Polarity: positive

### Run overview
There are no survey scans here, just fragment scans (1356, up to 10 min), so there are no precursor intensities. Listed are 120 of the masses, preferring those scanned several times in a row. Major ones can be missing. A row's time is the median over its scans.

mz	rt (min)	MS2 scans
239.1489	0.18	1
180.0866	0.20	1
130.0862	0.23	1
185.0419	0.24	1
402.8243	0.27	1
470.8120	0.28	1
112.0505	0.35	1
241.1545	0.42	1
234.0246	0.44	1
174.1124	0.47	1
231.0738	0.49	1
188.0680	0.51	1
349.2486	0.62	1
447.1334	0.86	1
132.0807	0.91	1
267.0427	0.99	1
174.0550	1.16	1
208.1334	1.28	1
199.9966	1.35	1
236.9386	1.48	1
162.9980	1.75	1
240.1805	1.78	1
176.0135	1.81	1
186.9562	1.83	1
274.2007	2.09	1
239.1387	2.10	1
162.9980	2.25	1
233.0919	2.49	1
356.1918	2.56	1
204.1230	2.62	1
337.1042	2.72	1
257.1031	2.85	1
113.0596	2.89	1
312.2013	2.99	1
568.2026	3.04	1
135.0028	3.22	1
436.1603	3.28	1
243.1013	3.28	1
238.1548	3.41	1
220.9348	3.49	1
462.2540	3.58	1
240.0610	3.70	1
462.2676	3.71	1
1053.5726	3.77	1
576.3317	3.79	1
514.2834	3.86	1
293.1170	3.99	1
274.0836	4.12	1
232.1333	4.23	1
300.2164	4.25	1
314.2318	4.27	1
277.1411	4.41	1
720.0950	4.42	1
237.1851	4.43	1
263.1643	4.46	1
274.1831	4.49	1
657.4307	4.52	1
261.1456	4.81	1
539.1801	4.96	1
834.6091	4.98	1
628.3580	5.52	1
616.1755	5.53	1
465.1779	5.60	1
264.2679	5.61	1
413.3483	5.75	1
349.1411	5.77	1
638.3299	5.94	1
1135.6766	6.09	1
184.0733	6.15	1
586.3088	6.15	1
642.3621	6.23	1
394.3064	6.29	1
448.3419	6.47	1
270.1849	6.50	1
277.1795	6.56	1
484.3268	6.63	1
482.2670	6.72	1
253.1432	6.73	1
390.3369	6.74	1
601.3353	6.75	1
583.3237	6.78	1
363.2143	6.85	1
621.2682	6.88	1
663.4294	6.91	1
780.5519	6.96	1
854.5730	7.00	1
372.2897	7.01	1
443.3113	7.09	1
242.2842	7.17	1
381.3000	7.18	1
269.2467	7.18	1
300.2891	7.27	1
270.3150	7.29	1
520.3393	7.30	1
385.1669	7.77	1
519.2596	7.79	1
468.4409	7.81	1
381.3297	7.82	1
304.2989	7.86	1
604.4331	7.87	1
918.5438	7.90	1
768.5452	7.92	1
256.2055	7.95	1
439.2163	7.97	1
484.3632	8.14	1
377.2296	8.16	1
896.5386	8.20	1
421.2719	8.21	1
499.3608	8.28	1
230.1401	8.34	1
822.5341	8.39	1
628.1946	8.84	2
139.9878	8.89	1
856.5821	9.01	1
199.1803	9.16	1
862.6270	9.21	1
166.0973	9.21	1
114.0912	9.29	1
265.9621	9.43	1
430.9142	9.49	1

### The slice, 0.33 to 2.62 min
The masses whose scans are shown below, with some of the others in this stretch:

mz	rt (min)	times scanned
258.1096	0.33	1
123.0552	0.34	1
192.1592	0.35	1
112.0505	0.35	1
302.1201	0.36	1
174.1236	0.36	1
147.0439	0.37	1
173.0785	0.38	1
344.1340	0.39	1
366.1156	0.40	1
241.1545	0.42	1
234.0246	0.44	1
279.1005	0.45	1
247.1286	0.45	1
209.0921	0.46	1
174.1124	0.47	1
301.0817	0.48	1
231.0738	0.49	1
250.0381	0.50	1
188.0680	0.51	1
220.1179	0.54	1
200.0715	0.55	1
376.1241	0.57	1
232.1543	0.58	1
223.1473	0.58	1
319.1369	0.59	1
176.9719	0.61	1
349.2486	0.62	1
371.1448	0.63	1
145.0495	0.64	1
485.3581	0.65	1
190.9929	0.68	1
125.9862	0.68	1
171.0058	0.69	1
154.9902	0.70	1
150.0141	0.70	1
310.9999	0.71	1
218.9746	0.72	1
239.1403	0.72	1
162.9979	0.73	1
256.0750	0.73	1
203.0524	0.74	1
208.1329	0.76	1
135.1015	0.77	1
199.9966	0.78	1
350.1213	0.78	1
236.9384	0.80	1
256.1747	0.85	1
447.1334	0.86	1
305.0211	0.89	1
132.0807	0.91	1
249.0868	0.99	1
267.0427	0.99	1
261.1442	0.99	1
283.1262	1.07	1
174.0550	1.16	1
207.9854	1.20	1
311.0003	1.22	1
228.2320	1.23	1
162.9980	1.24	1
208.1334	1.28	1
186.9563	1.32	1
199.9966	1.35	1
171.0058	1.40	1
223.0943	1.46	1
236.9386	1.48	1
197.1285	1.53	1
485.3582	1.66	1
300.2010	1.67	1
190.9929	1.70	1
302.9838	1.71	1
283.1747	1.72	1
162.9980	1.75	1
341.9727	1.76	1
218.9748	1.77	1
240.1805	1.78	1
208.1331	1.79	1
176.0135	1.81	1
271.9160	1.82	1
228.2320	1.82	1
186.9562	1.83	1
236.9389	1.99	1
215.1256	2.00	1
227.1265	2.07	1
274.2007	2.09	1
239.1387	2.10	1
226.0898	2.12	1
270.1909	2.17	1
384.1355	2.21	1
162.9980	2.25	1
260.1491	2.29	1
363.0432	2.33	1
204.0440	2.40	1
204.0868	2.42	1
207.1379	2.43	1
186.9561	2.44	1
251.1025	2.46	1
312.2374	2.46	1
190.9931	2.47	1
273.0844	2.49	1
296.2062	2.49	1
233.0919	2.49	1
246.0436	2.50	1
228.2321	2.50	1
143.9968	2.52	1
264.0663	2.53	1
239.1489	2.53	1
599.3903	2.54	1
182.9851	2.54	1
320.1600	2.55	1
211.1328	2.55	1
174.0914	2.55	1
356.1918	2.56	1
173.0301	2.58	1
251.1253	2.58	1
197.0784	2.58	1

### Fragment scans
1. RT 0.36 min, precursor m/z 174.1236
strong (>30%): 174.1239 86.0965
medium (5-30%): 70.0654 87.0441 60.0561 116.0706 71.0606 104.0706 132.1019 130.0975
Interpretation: Ion C7H16N3O2+, likely [M+H]+ of C7H15N3O2; structure open.
Peaks:
70.0654 C4H8N+
71.0606 C3H7N2+
86.0965 C5H12N+
87.0441 C4H7O2+
104.0706 C4H10NO2+
116.0706 C5H10NO2+
130.0975 C5H12N3O+
132.1019 C6H14NO2+
174.1239 precursor

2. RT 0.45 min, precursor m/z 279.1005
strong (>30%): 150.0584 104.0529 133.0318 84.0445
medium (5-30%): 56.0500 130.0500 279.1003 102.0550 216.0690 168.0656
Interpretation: Neutral formula C10H18N2O5S ([M+H]+); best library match gamma-Glutamylmethionine, SMILES CSCCC(NC(=O)CCC(N)C(=O)O)C(=O)O.
Peaks:
56.0500 C3H6N+
84.0445 C4H6NO+
102.0550 C4H8NO2+
104.0529 C4H10NS+
130.0500 C5H8NO3+
133.0318 C5H9O2S+
150.0584 C5H12NO2S+
168.0656 C8H10NO3+
216.0690 C9H14NO3S+
279.1003 precursor

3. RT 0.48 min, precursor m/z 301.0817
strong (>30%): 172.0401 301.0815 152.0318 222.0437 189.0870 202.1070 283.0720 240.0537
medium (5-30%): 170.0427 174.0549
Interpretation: Comes out with scan 2, and the two masses fit one molecule, C10H18N2O5S, as [M+H]+ there and [M+Na]+ here. Tentatively gamma-Glutamylmethionine, CSCCC(NC(=O)CCC(N)C(=O)O)C(=O)O (C10H18N2O5S, [M+Na]+). Class: Carboxylic acids and derivatives. This scan alone may not settle the call.
Peaks:
152.0318 C5H7NNaO3+
170.0427 C5H9NNaO4+
172.0401 C5H11NNaO2S+
189.0870 C7H13N2O4+
202.1070 C9H16NO4+
222.0437 C7H12NO5S+
283.0720 C10H16N2NaO4S+
301.0815 precursor
Candidates for C10H18N2O5S [M+Na]+, with the chance of each:
gamma-Glutamylmethionine, CSCCC(NC(=O)CCC(N)C(=O)O)C(=O)O: 55%
other: 45%

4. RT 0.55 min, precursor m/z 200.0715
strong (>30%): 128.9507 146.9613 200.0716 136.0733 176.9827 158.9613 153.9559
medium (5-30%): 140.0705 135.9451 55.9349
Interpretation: Reads as iron adduct ion (FeC6H16N4+).

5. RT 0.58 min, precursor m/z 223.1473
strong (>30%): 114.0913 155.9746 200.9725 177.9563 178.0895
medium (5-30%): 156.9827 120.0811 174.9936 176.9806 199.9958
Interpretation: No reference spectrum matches. No confident formula. Neutral losses: C2H7N to 178.0895.

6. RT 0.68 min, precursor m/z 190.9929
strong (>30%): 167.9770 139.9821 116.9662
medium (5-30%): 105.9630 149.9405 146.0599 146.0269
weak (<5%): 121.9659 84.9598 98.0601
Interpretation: Likely inorganic or metal-containing ion.

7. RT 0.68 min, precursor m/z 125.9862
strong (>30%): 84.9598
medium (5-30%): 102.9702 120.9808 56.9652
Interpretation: Reads as calcium adduct ion (CaC3H4NO2+).

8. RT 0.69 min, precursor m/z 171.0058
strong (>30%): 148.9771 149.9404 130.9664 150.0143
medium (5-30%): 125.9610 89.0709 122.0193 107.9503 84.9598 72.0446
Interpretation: Likely inorganic or metal-containing ion.

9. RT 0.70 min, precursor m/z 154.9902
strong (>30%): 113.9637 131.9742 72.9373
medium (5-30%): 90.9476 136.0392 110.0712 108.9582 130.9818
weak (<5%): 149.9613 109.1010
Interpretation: Likely inorganic or metal-containing ion.

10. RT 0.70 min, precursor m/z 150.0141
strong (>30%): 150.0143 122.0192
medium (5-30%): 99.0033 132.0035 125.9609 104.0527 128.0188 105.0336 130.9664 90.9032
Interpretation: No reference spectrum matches. No confident formula. Neutral losses: H2O to 132.0035, CO to 122.0192.

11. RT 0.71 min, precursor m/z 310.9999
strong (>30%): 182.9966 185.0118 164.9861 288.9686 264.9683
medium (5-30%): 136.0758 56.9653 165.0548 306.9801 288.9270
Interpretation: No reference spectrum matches. No confident formula.

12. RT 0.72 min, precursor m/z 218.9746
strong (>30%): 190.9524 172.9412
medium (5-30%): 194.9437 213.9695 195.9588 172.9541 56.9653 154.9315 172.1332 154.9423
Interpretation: Likely inorganic or metal-containing ion.

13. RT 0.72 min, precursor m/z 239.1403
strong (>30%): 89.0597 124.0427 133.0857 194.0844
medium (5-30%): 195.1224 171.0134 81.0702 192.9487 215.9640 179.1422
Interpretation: Tentative composition C12H19N2O3+. This scan alone may not settle the call. Some main peaks are unassigned, so the spectrum may be mixed.

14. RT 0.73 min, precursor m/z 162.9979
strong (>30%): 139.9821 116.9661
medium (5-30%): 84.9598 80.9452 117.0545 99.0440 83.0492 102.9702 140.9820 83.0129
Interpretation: Likely inorganic or metal-containing ion. This scan alone may not settle the call.

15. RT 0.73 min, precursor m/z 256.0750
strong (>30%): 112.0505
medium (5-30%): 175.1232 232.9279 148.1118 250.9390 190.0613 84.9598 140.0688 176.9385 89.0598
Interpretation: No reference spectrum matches. No confident formula. By mass alone: 148.1118 C10H14N+, 112.0505 C4H6N3O+, 89.0598 C4H9O2+.

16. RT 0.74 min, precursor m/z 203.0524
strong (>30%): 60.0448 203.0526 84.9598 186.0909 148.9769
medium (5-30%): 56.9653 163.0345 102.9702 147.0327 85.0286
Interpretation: Reads as calcium adduct ion (CaC6H15N2OS+).

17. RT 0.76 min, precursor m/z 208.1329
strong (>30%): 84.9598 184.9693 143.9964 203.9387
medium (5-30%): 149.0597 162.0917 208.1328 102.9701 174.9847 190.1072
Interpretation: Tentative composition C12H18NO2+. Some main peaks are unassigned, so the spectrum may be mixed.

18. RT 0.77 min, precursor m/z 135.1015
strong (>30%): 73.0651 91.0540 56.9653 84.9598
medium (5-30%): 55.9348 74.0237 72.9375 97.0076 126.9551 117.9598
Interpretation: Likely 2-(2-Ethoxyethoxy)ethanol, CCOCCOCCO (C6H14O3, [M+H]+). Some main peaks are unassigned, so the spectrum may be mixed.

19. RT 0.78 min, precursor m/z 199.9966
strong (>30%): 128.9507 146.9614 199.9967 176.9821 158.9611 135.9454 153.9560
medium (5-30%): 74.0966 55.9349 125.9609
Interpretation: Likely inorganic or metal-containing ion.

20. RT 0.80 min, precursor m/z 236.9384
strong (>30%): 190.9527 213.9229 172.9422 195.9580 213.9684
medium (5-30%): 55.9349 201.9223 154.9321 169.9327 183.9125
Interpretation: Likely inorganic or metal-containing ion.

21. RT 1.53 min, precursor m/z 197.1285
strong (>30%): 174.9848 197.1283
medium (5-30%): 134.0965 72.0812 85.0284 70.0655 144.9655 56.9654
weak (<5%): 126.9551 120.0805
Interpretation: Tentative composition C10H17N2O2+.

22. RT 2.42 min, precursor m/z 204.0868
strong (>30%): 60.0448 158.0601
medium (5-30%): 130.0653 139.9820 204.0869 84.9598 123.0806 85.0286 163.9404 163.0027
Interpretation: Tentative composition C8H14NO5+. This scan alone may not settle the call.

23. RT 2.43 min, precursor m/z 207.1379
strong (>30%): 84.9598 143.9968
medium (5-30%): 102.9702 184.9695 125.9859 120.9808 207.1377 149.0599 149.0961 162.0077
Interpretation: The ion is C13H19O2+. This scan alone may not settle the call. Some main peaks are unassigned, so the spectrum may be mixed.

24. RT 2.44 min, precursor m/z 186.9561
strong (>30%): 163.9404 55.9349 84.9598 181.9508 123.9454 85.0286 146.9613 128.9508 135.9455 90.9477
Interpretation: Likely inorganic or metal-containing ion.

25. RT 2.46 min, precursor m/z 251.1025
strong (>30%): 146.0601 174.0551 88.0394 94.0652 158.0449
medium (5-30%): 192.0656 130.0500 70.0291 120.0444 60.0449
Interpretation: [M+H]+ of C12H14N2O4; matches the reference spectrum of CC(=O)NC(CC(=O)c1ccccc1N)C(=O)O. A positional isomer or stereoisomer could give the same spectrum.
Peaks:
60.0449 C2H6NO+
70.0291 C3H4NO+
88.0394 C3H6NO2+
94.0652 C6H8N+
120.0444 C7H6NO+
130.0500 C5H8NO3+
146.0601 C9H8NO+
158.0449 C6H8NO4+
174.0551 C10H8NO2+
192.0656 C10H10NO3+

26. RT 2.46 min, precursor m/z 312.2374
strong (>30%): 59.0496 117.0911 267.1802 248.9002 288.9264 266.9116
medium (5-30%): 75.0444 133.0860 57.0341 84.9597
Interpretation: Tentative composition C14H34NO6+.
Peaks:
57.0341 C3H5O+
59.0496 C3H7O+
75.0444 C3H7O2+
117.0911 C6H13O2+
133.0860 C6H13O3+
267.1802 C12H27O6+

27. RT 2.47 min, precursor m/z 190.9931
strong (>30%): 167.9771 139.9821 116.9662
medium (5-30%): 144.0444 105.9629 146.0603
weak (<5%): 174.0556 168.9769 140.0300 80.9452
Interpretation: Likely inorganic or metal-containing ion.

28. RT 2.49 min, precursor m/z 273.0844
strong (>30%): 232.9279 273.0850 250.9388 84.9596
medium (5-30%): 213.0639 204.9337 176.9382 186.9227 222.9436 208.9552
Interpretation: Appears at about the same time as scan 25, and together they fit one molecule, C12H14N2O4, as [M+H]+ there and [M+Na]+ here. That would make the ion C12H14N2NaO4+.

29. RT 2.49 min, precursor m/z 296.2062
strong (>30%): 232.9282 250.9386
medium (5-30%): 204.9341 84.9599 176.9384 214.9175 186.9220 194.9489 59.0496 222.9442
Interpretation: Likely inorganic or metal-containing ion.

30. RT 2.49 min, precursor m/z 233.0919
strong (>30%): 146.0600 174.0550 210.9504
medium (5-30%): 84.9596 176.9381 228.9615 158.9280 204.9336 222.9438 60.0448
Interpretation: Ion C12H13N2O3+, likely [M+H]+ of C12H12N2O3; structure open.
Peaks:
60.0448 C2H6NO+
146.0600 C9H8NO+
174.0550 C10H8NO2+
Candidates, with the chance of each:
CC(=O)NC1CC(=O)c2ccccc2NC1=O as [M+H]+ (in silico): 16%
CC(=O)NC(=O)Cc1c[nH]c2ccc(O)cc12 as [M+H]+ (in silico): 5%
2-acetamido-4-(2-aminophenyl)-4-oxobutanoic acid, CC(=O)NC(CC(=O)c1ccccc1N)C(=O)O as [M+H-H2O]+: 4%
other: 75%

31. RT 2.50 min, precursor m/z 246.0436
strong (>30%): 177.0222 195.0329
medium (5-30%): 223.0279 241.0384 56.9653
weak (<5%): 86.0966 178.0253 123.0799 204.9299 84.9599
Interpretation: Reads as calcium adduct ion (CaC11H12NO3+).

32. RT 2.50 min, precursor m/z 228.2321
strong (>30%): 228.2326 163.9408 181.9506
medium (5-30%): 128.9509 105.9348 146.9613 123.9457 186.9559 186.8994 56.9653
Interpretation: Likely inorganic or metal-containing ion.

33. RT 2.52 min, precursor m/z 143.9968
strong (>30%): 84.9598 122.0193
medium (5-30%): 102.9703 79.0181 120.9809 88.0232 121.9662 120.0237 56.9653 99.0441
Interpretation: Likely inorganic or metal-containing ion. This scan alone may not settle the call.

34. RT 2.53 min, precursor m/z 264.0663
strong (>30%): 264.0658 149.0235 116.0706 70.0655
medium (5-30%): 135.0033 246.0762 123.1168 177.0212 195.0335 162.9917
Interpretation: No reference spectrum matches. Formula candidates: C16H10NO3+ 0.24. By mass alone: 116.0706 C5H10NO2+, 70.0655 C4H8N+.

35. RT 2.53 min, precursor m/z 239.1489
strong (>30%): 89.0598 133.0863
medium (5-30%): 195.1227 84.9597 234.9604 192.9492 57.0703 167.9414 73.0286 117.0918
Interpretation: Likely pentaethylene glycol, OCCOCCOCCOCCOCCO (C10H22O6, [M+H]+).
Peaks:
57.0703 C4H9+
73.0286 C3H5O2+
89.0598 C4H9O2+
117.0918 C6H13O2+
133.0863 C6H13O3+
195.1227 C8H19O5+
Candidates for C10H22O6 [M+H]+, with the chance of each:
pentaethylene glycol, OCCOCCOCCOCCOCCO: 83%
other: 17%

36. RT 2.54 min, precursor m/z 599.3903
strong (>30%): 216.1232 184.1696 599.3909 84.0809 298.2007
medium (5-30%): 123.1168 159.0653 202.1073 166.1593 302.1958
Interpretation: Tentative composition C31H55N2O9+.
Peaks:
84.0809 C5H10N+
123.1168 C9H15+
159.0653 C7H11O4+
166.1593 C11H20N+
184.1696 C11H22NO+
202.1073 C9H16NO4+
216.1232 C10H18NO4+
298.2007 C16H28NO4+
302.1958 C15H28NO5+
599.3909 precursor

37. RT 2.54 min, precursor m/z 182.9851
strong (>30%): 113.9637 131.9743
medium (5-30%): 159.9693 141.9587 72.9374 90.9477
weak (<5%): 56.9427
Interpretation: Likely inorganic or metal-containing ion.

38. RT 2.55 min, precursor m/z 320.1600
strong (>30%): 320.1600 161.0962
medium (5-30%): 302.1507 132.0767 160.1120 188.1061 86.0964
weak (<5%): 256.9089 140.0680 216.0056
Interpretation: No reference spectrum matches. Formula candidates: C16H22N3O4+ 0.87. If right, neutral C16H21N3O4, [M+H]+. Assuming C16H22N3O4+: assigned product ions: 302.1507 C16H20N3O3+, 188.1061 C12H14NO+, 161.0962 C11H13O+, 160.1120 C11H14N+, 132.0767 C4H10N3O2+, 86.0964 C5H12N+. Neutral losses: H2O to 302.1507.

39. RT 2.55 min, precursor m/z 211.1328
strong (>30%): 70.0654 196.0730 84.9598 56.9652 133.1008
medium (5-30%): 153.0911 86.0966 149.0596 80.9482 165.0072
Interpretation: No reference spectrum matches. No confident formula. By mass alone: 133.1008 C10H13+, 86.0966 C5H12N+.

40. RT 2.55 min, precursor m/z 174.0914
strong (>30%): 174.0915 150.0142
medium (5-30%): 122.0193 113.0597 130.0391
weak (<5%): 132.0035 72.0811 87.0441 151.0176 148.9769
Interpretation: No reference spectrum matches. No confident formula.

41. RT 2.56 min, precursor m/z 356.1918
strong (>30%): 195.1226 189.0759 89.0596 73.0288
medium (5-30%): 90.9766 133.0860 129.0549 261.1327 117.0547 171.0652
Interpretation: Ion C14H30NO9+, likely [M+NH4]+ of C14H26O9; structure open.
Peaks:
73.0288 C3H5O2+
89.0596 C4H9O2+
117.0547 C5H9O3+
129.0549 C6H9O3+
133.0860 C6H13O3+
171.0652 C8H11O4+
189.0759 C8H13O5+
195.1226 C8H19O5+
261.1327 C12H21O6+
Candidates for C14H26O9 [M+NH4]+, with the chance of each:
O=C(O)CCOCCOCCOCCOCCOCCC(=O)O: 39%
O=C(O)CCOCCOCCOC(=O)CCOCCOCCO: 4%
COC(=O)COCCOCCOCCOCCOCCC(=O)O: 3%
other: 54%

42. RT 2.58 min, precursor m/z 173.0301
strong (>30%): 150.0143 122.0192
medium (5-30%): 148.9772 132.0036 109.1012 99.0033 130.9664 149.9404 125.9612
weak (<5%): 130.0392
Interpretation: Likely inorganic or metal-containing ion. This scan alone may not settle the call.

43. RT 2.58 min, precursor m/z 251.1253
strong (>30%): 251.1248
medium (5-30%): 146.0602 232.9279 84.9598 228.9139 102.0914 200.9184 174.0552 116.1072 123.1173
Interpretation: The ion is C12H20NaO4+. Another ion of the same compound would help confirm this. Some main peaks are unassigned, so the spectrum may be mixed.

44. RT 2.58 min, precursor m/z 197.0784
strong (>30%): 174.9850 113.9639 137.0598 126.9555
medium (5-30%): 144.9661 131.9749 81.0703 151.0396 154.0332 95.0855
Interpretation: Likely inorganic or metal-containing ion.

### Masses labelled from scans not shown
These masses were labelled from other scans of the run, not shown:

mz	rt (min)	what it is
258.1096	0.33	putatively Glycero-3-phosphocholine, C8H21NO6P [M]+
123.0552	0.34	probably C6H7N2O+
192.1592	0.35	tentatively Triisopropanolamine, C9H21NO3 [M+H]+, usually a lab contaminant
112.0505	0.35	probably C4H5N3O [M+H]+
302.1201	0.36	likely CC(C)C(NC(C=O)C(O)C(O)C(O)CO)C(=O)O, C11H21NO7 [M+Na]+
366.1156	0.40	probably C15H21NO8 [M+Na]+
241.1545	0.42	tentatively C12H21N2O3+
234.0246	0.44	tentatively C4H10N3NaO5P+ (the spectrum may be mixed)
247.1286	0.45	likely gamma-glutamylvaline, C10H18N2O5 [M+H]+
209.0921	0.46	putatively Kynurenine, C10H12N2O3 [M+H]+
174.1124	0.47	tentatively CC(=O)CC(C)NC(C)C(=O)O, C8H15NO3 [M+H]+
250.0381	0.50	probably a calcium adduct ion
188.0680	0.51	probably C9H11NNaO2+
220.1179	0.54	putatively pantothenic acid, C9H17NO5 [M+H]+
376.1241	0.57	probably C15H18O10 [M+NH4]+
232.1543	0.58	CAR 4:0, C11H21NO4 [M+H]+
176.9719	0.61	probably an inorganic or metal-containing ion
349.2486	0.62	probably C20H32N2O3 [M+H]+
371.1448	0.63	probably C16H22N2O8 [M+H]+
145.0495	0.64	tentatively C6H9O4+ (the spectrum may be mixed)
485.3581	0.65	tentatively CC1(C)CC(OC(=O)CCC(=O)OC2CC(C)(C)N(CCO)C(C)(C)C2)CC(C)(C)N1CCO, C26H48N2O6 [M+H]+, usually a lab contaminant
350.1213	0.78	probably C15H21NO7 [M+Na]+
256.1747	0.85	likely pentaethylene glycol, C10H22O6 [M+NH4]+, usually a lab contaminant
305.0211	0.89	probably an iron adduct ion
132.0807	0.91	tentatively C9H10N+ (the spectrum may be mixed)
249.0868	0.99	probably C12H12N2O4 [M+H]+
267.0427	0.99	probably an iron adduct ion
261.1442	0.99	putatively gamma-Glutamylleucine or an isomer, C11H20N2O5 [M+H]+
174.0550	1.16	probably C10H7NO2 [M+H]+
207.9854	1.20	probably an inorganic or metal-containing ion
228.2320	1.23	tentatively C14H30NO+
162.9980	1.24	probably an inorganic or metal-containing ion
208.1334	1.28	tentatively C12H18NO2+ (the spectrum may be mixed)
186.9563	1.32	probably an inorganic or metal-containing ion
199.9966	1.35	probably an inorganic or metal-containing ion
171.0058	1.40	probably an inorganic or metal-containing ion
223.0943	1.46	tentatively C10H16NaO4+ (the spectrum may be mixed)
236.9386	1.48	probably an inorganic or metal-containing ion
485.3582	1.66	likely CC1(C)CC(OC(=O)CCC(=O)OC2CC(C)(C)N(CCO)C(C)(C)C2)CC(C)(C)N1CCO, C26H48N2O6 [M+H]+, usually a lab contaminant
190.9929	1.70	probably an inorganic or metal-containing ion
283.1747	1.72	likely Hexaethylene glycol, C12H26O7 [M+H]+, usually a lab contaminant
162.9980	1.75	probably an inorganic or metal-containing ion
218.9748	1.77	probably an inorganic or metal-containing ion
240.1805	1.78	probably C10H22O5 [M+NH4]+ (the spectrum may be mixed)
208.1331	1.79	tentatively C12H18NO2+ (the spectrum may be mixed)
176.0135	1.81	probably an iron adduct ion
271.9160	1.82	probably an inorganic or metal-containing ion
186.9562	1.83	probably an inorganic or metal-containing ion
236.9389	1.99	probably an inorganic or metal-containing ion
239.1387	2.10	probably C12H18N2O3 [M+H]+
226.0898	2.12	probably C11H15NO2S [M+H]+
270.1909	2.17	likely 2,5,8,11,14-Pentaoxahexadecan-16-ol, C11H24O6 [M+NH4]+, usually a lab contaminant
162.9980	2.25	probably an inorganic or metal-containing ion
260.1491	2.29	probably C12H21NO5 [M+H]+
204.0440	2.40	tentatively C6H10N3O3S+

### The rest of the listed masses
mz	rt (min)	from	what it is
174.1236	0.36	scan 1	probably C7H15N3O2 [M+H]+
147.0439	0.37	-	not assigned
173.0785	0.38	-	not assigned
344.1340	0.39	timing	probably [M+H]+ of the molecule that gives 366.1156 (C15H21NO8)
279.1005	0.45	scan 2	putatively gamma-Glutamylmethionine, C10H18N2O5S [M+H]+
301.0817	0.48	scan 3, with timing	probably [M+Na]+ of the molecule that gives 279.1005 (putatively gamma-Glutamylmethionine)
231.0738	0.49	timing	probably [M+Na]+ of the molecule that gives 209.0921 (putatively Kynurenine)
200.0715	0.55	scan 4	probably an iron adduct ion
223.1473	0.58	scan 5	not assigned
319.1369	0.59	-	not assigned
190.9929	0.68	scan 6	probably an inorganic or metal-containing ion
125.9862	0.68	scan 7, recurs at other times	probably a calcium adduct ion (perhaps background, or a peak's tail)
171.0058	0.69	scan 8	probably an inorganic or metal-containing ion
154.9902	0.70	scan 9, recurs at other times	probably an inorganic or metal-containing ion (perhaps background, or a peak's tail)
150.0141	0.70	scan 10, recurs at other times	not assigned (perhaps background, or a peak's tail)
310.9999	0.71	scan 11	not assigned
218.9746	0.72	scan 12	probably an inorganic or metal-containing ion
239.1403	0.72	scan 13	tentatively C12H19N2O3+ (the spectrum may be mixed)
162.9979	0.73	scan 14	probably an inorganic or metal-containing ion
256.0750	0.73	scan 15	not assigned
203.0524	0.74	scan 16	probably a calcium adduct ion
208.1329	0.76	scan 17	tentatively C12H18NO2+ (the spectrum may be mixed)
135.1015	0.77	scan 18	likely 2-(2-Ethoxyethoxy)ethanol, C6H14O3 [M+H]+ (the spectrum may be mixed), usually a lab contaminant
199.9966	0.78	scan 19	probably an inorganic or metal-containing ion
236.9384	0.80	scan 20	probably an inorganic or metal-containing ion
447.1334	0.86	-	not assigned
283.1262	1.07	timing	probably [M+Na]+ of the molecule that gives 261.1442 (putatively gamma-Glutamylleucine or an isomer)
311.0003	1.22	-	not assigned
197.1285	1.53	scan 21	tentatively C10H17N2O2+
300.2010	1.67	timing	probably [M+NH4]+ of the molecule that gives 283.1747 (likely Hexaethylene glycol), usually a lab contaminant
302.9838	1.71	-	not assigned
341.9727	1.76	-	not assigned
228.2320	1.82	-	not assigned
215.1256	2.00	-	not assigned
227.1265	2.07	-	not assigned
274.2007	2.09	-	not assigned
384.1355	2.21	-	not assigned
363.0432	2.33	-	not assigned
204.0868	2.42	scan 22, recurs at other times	tentatively C8H14NO5+ (perhaps background, or a peak's tail)
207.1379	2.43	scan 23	probably C13H19O2+ (the spectrum may be mixed)
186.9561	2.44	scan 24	probably an inorganic or metal-containing ion
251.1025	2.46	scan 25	putatively CC(=O)NC(CC(=O)c1ccccc1N)C(=O)O, C12H14N2O4 [M+H]+
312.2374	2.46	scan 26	tentatively C14H34NO6+
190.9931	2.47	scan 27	probably an inorganic or metal-containing ion
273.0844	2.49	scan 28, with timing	probably [M+Na]+ of the molecule that gives 251.1025 (putatively CC(=O)NC(CC(=O)c1ccccc1N)C(=O)O)
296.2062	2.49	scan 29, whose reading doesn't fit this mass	not assigned
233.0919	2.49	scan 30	probably C12H12N2O3 [M+H]+
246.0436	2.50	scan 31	probably a calcium adduct ion
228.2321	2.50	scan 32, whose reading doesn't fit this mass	not assigned
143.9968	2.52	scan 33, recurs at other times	probably an inorganic or metal-containing ion (perhaps background, or a peak's tail)
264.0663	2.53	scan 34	not assigned
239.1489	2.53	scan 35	likely pentaethylene glycol, C10H22O6 [M+H]+, usually a lab contaminant
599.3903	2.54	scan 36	tentatively C31H55N2O9+
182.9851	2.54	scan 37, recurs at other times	probably an inorganic or metal-containing ion (perhaps background, or a peak's tail)
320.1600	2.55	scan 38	not assigned
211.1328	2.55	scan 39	not assigned
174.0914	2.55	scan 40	not assigned
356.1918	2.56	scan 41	probably C14H26O9 [M+NH4]+
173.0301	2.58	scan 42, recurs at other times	probably an inorganic or metal-containing ion (perhaps background, or a peak's tail)
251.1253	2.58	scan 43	probably C12H20NaO4+ (the spectrum may be mixed)
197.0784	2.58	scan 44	probably an inorganic or metal-containing ion

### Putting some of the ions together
- At 0.40 min, 2 masses probably come from one molecule, C15H21NO8: 366.1156 [M+Na]+ and 344.1340 [M+H]+.
- At 0.45 min, 2 masses probably come from one molecule, putatively gamma-Glutamylmethionine (C10H18N2O5S): 279.1005 [M+H]+ and 301.0817 [M+Na]+.
- At 0.46 min, 2 masses probably come from one molecule, putatively Kynurenine (C10H12N2O3): 209.0921 [M+H]+ and 231.0738 [M+Na]+.
- At 0.99 min, 2 masses probably come from one molecule, putatively gamma-Glutamylleucine or an isomer (C11H20N2O5): 261.1442 [M+H]+ and 283.1262 [M+Na]+.
- At 1.72 min, 2 masses probably come from one molecule, likely Hexaethylene glycol (C12H26O7), usually a lab contaminant: 283.1747 [M+H]+ and 300.2010 [M+NH4]+.
- At 2.46 min, 2 masses probably come from one molecule, putatively CC(=O)NC(CC(=O)c1ccccc1N)C(=O)O (C12H14N2O4): 251.1025 [M+H]+ and 273.0844 [M+Na]+.